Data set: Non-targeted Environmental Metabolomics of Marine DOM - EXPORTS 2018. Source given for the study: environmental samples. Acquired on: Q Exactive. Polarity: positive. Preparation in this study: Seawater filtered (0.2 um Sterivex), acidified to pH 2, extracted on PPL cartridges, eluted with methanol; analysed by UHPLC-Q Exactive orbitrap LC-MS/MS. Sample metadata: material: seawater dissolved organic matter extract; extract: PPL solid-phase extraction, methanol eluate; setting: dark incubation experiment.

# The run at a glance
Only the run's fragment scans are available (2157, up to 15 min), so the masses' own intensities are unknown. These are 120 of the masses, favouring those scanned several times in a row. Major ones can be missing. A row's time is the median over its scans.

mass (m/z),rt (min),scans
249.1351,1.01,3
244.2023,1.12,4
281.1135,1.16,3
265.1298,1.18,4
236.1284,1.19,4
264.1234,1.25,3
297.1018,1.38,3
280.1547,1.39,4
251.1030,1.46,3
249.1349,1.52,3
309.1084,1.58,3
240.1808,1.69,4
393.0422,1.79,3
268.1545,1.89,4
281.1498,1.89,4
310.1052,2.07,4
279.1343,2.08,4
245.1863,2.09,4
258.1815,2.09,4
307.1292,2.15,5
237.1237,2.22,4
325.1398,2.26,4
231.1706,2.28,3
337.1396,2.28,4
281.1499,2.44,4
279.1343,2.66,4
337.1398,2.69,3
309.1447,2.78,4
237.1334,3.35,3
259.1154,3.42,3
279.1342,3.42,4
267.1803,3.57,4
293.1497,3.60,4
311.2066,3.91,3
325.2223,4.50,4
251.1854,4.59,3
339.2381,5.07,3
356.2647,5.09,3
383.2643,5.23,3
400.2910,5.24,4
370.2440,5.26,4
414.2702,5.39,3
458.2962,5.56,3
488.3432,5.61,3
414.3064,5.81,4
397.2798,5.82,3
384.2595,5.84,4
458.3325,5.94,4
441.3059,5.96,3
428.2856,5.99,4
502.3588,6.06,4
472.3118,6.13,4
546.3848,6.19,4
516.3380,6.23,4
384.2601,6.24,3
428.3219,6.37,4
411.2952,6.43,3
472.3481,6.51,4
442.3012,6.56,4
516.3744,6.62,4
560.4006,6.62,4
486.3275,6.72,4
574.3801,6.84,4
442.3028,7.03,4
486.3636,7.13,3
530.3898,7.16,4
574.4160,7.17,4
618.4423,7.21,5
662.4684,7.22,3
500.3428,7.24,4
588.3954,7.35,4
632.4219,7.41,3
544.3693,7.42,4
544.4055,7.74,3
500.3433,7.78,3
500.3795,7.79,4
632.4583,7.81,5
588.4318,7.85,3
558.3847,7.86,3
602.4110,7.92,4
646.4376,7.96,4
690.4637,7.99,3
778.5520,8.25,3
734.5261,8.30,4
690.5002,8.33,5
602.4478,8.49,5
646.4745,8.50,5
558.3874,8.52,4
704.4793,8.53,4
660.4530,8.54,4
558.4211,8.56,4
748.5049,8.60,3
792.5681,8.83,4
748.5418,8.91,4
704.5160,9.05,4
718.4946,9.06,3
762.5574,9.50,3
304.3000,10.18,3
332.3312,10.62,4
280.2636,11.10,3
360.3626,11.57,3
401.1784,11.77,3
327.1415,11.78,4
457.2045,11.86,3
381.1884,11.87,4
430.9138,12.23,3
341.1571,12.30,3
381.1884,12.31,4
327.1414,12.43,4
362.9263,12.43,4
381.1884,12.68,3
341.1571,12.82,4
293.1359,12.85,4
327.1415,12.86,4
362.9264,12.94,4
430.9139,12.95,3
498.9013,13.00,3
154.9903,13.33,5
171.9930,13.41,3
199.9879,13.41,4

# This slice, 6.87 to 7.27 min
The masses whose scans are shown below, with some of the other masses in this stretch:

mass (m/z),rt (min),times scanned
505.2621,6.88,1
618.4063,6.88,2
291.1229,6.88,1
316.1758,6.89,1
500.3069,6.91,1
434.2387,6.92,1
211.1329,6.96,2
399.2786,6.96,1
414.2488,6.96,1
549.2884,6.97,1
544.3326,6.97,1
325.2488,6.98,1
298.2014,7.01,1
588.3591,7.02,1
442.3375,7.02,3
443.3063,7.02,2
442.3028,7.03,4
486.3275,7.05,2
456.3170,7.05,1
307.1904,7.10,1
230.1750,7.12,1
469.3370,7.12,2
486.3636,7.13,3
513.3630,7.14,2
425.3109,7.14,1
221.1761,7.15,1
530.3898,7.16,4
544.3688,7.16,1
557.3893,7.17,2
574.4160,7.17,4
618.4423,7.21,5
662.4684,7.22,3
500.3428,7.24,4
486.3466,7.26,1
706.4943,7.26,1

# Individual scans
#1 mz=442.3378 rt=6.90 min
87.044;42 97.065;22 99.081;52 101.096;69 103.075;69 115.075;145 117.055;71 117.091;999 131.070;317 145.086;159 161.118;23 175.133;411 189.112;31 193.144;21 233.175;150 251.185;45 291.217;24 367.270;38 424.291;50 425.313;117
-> [M+NH4]+ of C21H44O8, probably PPG (7), CC(O)COC(C)COC(C)COC(C)COC(C)COC(C)COC(C)CO. Class: Organooxygen compounds.
Candidates for C21H44O8 [M+NH4]+, with the chance of each:
PPG (7), CC(O)COC(C)COC(C)COC(C)COC(C)COC(C)COC(C)CO 73%
CC(O)COCC(C)OCC(C)OCC(C)OCC(C)OCC(C)OCC(C)O 4%
other 23%
Peaks:
87.044: C4H7O2+
99.081: C6H11O+
101.096: C6H13O+
103.075: C5H11O2+ (*C(C)OCC(C)O)
115.075: C6H11O2+
117.055: C5H9O3+
117.091: C6H13O2+
131.070: C6H11O3+
145.086: C7H13O3+
175.133: C9H19O3+
233.175: C12H25O4+
251.185: C12H27O5+

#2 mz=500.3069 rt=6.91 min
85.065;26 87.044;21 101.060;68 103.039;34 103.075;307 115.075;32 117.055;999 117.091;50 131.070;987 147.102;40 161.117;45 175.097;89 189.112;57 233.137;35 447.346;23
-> C22H46NO11+; most likely C22H42O11 as [M+NH4]+. No structure assigned.
Peaks:
101.060: C5H9O2+
103.075: C5H11O2+
117.055: C5H9O3+
117.091: C6H13O2+
131.070: C6H11O3+
147.102: C7H15O3+
161.117: C8H17O3+
175.097: C8H15O4+
189.112: C9H17O4+

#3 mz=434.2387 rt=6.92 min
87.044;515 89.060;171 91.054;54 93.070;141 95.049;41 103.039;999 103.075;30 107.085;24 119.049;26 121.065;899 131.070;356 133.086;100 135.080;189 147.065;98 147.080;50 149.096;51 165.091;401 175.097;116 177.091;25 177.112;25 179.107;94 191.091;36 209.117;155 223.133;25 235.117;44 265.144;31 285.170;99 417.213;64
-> Tentatively O=C(O)COCCOCCOCCOCCOCCOCCOc1ccccc1 (C20H32O9, [M+NH4]+).
Candidates for C20H32O9 [M+NH4]+, with the chance of each:
O=C(O)COCCOCCOCCOCCOCCOCCOc1ccccc1 53%
other 47%
Peaks:
87.044: C4H7O2+
89.060: C4H9O2+
91.054: C7H7+
93.070: C7H9+
95.049: C6H7O+
103.039: C4H7O3+
121.065: C8H9O+
131.070: C6H11O3+
133.086: C6H13O3+
135.080: C9H11O+
147.065: C6H11O4+
147.080: C10H11O+
149.096: C10H13O+
165.091: C10H13O2+
175.097: C8H15O4+
179.107: C11H15O2+
209.117: C12H17O3+
235.117: C10H19O6+
285.170: C15H25O5+
417.213: C20H33O9+

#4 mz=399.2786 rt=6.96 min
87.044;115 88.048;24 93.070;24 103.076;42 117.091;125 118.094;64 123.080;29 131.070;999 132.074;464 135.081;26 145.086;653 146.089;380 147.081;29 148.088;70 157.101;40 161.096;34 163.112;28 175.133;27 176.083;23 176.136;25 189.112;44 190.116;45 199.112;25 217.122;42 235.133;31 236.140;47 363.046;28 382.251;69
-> Best ion formula, uncertain: C18H40NO8+. The selected precursor is its M+1 isotope peak.

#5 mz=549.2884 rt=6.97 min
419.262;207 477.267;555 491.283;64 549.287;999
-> C24H46NaO12+; most likely C24H46O12 as [M+Na]+. No structure assigned. This ion alone may not settle the call.
Peaks:
419.262: C19H40NaO8+
477.267: C21H42NaO10+
491.283: C22H44NaO10+
549.287: precursor

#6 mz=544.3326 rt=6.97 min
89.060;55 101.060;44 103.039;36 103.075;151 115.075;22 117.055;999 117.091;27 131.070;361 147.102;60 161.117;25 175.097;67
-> Appears at about the same time as scan 5, and together they fit one molecule, C24H46O12, as [M+Na]+ there and [M+NH4]+ here. So this ion is probably C24H50NO12+.
Peaks:
89.060: C4H9O2+
101.060: C5H9O2+
103.075: C5H11O2+
117.055: C5H9O3+
131.070: C6H11O3+
147.102: C7H15O3+
175.097: C8H15O4+

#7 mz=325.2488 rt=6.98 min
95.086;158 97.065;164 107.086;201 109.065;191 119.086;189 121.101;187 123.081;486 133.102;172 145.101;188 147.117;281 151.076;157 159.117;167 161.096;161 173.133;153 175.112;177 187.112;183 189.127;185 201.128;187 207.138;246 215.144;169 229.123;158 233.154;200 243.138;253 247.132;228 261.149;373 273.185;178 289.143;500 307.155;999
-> Best ion formula, uncertain: C18H33N2O3+. This spectrum alone may not be enough to confirm it.
Peaks:
95.086: C7H11+
97.065: C6H9O+
107.086: C8H11+
109.065: C7H9O+
119.086: C9H11+
121.101: C9H13+
123.081: C8H11O+
133.102: C10H13+
145.101: C11H13+
147.117: C11H15+
151.076: C9H11O2+
159.117: C12H15+
161.096: C11H13O+
173.133: C13H17+
175.112: C12H15O+
207.138: C13H19O2+
215.144: C15H19O+
233.154: C15H21O2+

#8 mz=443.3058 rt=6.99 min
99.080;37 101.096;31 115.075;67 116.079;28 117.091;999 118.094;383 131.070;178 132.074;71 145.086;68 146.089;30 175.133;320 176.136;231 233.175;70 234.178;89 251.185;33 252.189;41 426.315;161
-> Fragments with one fitting formula: 145.086 C7H13O3+, 131.070 C6H11O3+, 117.091 C6H13O2+, 115.075 C6H11O2+. Formula: undetermined. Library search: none.

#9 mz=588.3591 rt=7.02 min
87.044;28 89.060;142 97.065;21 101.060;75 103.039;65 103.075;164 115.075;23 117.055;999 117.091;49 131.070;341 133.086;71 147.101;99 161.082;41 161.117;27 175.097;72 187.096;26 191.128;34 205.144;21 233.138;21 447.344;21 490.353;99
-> C26H54NO13+; most likely C26H50O13 as [M+NH4]+. No structure assigned. Class: Carboxylic acids and derivatives.
Candidates for C26H50O13 [M+NH4]+, with the chance of each:
CCOC(=O)CCOCCOCCOCCOCCOCCOCCOCCOCCOCCC(=O)OCC 13%
COC(=O)CCOCCOCCOCCOCCOCCOCCOCCOCCOCC(=O)OC(C)(C)C 9%
other 78%
Peaks:
89.060: C4H9O2+
101.060: C5H9O2+
103.039: C4H7O3+
103.075: C5H11O2+
117.055: C5H9O3+
117.091: C6H13O2+
131.070: C6H11O3+
133.086: C6H13O3+
147.101: C7H15O3+
161.082: C7H13O4+
175.097: C8H15O4+

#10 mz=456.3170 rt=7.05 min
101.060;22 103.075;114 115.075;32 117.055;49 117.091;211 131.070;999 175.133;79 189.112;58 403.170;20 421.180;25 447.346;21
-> C21H46NO9+; most likely C21H42O9 as [M+NH4]+. No structure assigned. Class: Organooxygen compounds.
Candidates for C21H42O9 [M+NH4]+, with the chance of each:
CC(O)COC(C)COC(C)COC(C)COC(C)COC(C)COC(C)C(=O)O (in silico) 19%
CC(O)COC(C)COC(C)COC(C)COC(C)COC(C)COCCC(=O)O 8%
other 73%
Peaks:
103.075: C5H11O2+
117.055: C5H9O3+
117.091: C6H13O2+
131.070: C6H11O3+
175.133: C9H19O3+
189.112: C9H17O4+

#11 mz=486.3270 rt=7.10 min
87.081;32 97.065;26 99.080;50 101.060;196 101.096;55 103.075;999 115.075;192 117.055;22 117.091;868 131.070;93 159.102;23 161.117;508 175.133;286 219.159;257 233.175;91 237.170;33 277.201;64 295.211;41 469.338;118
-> C22H48NO10+; most likely C22H44O10 as [M+NH4]+. No structure assigned.
Peaks:
99.080: C6H11O+
101.060: C5H9O2+
101.096: C6H13O+
103.075: C5H11O2+
115.075: C6H11O2+
117.091: C6H13O2+
131.070: C6H11O3+
161.117: C8H17O3+
175.133: C9H19O3+
219.159: C11H23O4+
233.175: C12H25O4+
277.201: C14H29O5+
295.211: C14H31O6+

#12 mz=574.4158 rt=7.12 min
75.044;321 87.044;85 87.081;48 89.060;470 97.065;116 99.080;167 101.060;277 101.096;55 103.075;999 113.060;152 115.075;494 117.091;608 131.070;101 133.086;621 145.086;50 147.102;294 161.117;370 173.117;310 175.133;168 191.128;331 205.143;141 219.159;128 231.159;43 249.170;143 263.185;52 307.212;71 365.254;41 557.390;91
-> C27H60NO11+; most likely C27H56O11 as [M+NH4]+. No structure assigned. Class: Organooxygen compounds.
Peaks:
75.044: C3H7O2+
87.044: C4H7O2+
87.081: C5H11O+
89.060: C4H9O2+
97.065: C6H9O+
99.080: C6H11O+
101.060: C5H9O2+
101.096: C6H13O+
103.075: C5H11O2+
113.060: C6H9O2+
115.075: C6H11O2+
117.091: C6H13O2+
131.070: C6H11O3+
133.086: C6H13O3+
145.086: C7H13O3+
147.102: C7H15O3+
161.117: C8H17O3+
173.117: C9H17O3+
175.133: C9H19O3+
191.128: C9H19O4+
205.143: C10H21O4+
219.159: C11H23O4+
231.159: C12H23O4+
249.170: C12H25O5+
263.185: C13H27O5+
307.212: C15H31O6+
557.390: C27H57O11+

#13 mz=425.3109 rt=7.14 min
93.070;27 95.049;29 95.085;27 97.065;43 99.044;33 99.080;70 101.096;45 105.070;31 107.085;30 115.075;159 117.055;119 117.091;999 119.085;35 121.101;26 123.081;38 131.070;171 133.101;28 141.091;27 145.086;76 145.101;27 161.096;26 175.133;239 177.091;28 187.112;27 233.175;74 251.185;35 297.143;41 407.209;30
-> Tentatively PPG (7), CC(O)COC(C)COC(C)COC(C)COC(C)COC(C)COC(C)CO (C21H44O8, [M+H]+). Class: Organooxygen compounds.
Candidates for C21H44O8 [M+H]+, with the chance of each:
PPG (7), CC(O)COC(C)COC(C)COC(C)COC(C)COC(C)COC(C)CO 63%
other 37%
Peaks:
97.065: C6H9O+
99.080: C6H11O+
101.096: C6H13O+
115.075: C6H11O2+
117.055: C5H9O3+
117.091: C6H13O2+
131.070: C6H11O3+
145.086: C7H13O3+
175.133: C9H19O3+
233.175: C12H25O4+

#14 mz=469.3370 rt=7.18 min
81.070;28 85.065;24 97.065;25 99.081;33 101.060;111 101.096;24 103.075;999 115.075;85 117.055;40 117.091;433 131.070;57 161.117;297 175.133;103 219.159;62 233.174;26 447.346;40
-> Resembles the [M+H]+ spectrum of PPG (7) (CC(O)COC(C)COC(C)COC(C)COC(C)COC(C)COC(C)CO, m/z 425.3109); the precursor differs by +C2H4O. Formula C23H48O9, [M+H]+. Treat the relationship as a lead only.
Peaks:
99.081: C6H11O+
101.060: C5H9O2+
103.075: C5H11O2+
115.075: C6H11O2+
117.091: C6H13O2+
161.117: C8H17O3+
175.133: C9H19O3+
219.159: C11H23O4+
233.174: C12H25O4+

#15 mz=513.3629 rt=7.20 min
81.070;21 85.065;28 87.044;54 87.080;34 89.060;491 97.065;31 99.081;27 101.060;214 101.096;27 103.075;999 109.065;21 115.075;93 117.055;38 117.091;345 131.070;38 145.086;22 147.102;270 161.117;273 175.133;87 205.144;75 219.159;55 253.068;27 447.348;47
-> C25H53O10+; most likely C25H52O10 as [M+H]+. No structure assigned.
Peaks:
87.044: C4H7O2+
89.060: C4H9O2+
101.060: C5H9O2+
103.075: C5H11O2+
115.075: C6H11O2+
117.091: C6H13O2+
147.102: C7H15O3+
161.117: C8H17O3+
175.133: C9H19O3+
205.144: C10H21O4+
219.159: C11H23O4+

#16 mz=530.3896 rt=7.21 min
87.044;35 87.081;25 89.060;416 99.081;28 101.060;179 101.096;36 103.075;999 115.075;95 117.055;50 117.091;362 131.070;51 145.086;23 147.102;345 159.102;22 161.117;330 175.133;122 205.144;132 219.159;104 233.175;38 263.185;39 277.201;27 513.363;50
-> Elutes with scan 15, and together they fit one molecule, C25H52O10, as [M+H]+ there and [M+NH4]+ here. The ion is then C25H56NO10+.
Peaks:
89.060: C4H9O2+
101.060: C5H9O2+
103.075: C5H11O2+
115.075: C6H11O2+
117.055: C5H9O3+
117.091: C6H13O2+
131.070: C6H11O3+
147.102: C7H15O3+
161.117: C8H17O3+
175.133: C9H19O3+
205.144: C10H21O4+
219.159: C11H23O4+
513.363: C25H53O10+

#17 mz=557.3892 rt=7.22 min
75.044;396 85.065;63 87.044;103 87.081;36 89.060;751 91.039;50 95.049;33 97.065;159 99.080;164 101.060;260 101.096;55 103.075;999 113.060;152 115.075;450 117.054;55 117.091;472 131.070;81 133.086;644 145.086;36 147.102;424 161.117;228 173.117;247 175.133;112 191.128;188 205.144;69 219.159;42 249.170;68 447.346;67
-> Elutes with scan 12, and together they fit one molecule, C27H56O11, as [M+NH4]+ there and [M+H]+ here. That would make the ion C27H57O11+.
Peaks:
75.044: C3H7O2+
85.065: C5H9O+
87.044: C4H7O2+
89.060: C4H9O2+
91.039: C3H7O3+
97.065: C6H9O+
99.080: C6H11O+
101.060: C5H9O2+
101.096: C6H13O+
103.075: C5H11O2+
113.060: C6H9O2+
115.075: C6H11O2+
117.054: C5H9O3+
117.091: C6H13O2+
131.070: C6H11O3+
133.086: C6H13O3+
147.102: C7H15O3+
161.117: C8H17O3+
173.117: C9H17O3+
175.133: C9H19O3+
191.128: C9H19O4+
205.144: C10H21O4+
219.159: C11H23O4+
249.170: C12H25O5+

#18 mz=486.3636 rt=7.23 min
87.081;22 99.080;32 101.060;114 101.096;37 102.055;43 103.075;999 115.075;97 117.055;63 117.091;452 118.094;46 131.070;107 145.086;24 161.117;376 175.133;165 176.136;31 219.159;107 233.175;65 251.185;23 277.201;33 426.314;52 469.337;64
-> Comes out with scan 14, and the two masses fit one molecule, C23H48O9, as [M+H]+ there and [M+NH4]+ here. So this ion is probably C23H52NO9+.
Peaks:
101.060: C5H9O2+
103.075: C5H11O2+
115.075: C6H11O2+
117.055: C5H9O3+
117.091: C6H13O2+
131.070: C6H11O3+
161.117: C8H17O3+
175.133: C9H19O3+
219.159: C11H23O4+
233.175: C12H25O4+
469.337: C23H49O9+

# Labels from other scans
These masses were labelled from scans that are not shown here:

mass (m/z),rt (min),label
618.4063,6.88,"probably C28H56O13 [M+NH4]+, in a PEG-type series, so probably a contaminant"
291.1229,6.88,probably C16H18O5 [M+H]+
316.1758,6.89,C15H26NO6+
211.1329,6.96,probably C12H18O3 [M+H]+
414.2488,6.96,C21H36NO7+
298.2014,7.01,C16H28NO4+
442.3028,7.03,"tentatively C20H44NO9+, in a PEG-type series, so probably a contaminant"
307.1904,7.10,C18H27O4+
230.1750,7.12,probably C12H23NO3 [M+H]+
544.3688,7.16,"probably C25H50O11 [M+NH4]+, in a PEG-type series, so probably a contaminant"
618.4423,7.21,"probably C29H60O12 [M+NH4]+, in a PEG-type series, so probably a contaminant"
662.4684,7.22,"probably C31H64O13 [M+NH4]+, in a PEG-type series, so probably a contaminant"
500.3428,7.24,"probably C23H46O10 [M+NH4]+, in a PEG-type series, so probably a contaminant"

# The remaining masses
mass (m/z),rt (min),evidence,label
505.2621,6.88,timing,probably [M+Na]+ of the molecule that gives 500.3069 (C22H42O11)
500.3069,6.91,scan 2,probably C22H42O11 [M+NH4]+
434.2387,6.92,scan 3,"tentatively O=C(O)COCCOCCOCCOCCOCCOCCOc1ccccc1, C20H32O9 [M+NH4]+, usually a lab contaminant"
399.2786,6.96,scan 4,perhaps an isotope peak of C18H40NO8+
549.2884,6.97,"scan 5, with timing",probably [M+Na]+ of the molecule that gives 544.3326 (C24H46O12)
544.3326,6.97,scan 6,probably C24H46O12 [M+NH4]+
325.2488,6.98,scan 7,tentatively C18H33N2O3+
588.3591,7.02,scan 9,probably C26H50O13 [M+NH4]+
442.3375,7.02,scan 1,"likely PPG (7), C21H44O8 [M+NH4]+, usually a lab contaminant"
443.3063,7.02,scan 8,unknown
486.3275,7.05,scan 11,"probably C22H44O10 [M+NH4]+, in a PEG-type series, so probably a contaminant"
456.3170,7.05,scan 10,"probably C21H42O9 [M+NH4]+, in a PEG-type series, so probably a contaminant"
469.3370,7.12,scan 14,probably C23H48O9 [M+H]+
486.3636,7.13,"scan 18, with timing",probably [M+NH4]+ of the molecule that gives 469.3370 (C23H48O9)
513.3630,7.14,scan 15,probably C25H52O10 [M+H]+
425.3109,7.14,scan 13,"tentatively PPG (7), C21H44O8 [M+H]+, usually a lab contaminant"
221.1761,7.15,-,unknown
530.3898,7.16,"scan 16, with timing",probably [M+NH4]+ of the molecule that gives 513.3630 (C25H52O10)
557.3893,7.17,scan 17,probably C27H56O11 [M+H]+
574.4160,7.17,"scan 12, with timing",probably [M+NH4]+ of the molecule that gives 557.3893 (C27H56O11)
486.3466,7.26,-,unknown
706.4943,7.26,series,"probably a PEG-type polymer or detergent, in a series 44.026 Da apart in neutral mass"

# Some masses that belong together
- At 6.91 min, 2 masses probably come from one molecule, C22H42O11: 500.3069 [M+NH4]+ and 505.2621 [M+Na]+.
- At 6.97 min, 2 masses probably come from one molecule, C24H46O12: 544.3326 [M+NH4]+ and 549.2884 [M+Na]+.
- At 7.12 min, 2 masses probably come from one molecule, C23H48O9: 469.3370 [M+H]+ and 486.3636 [M+NH4]+.
- At 7.14 min, 2 masses probably come from one molecule, C25H52O10: 513.3630 [M+H]+ and 530.3898 [M+NH4]+.
- At 7.17 min, 2 masses probably come from one molecule, C27H56O11: 557.3893 [M+H]+ and 574.4160 [M+NH4]+.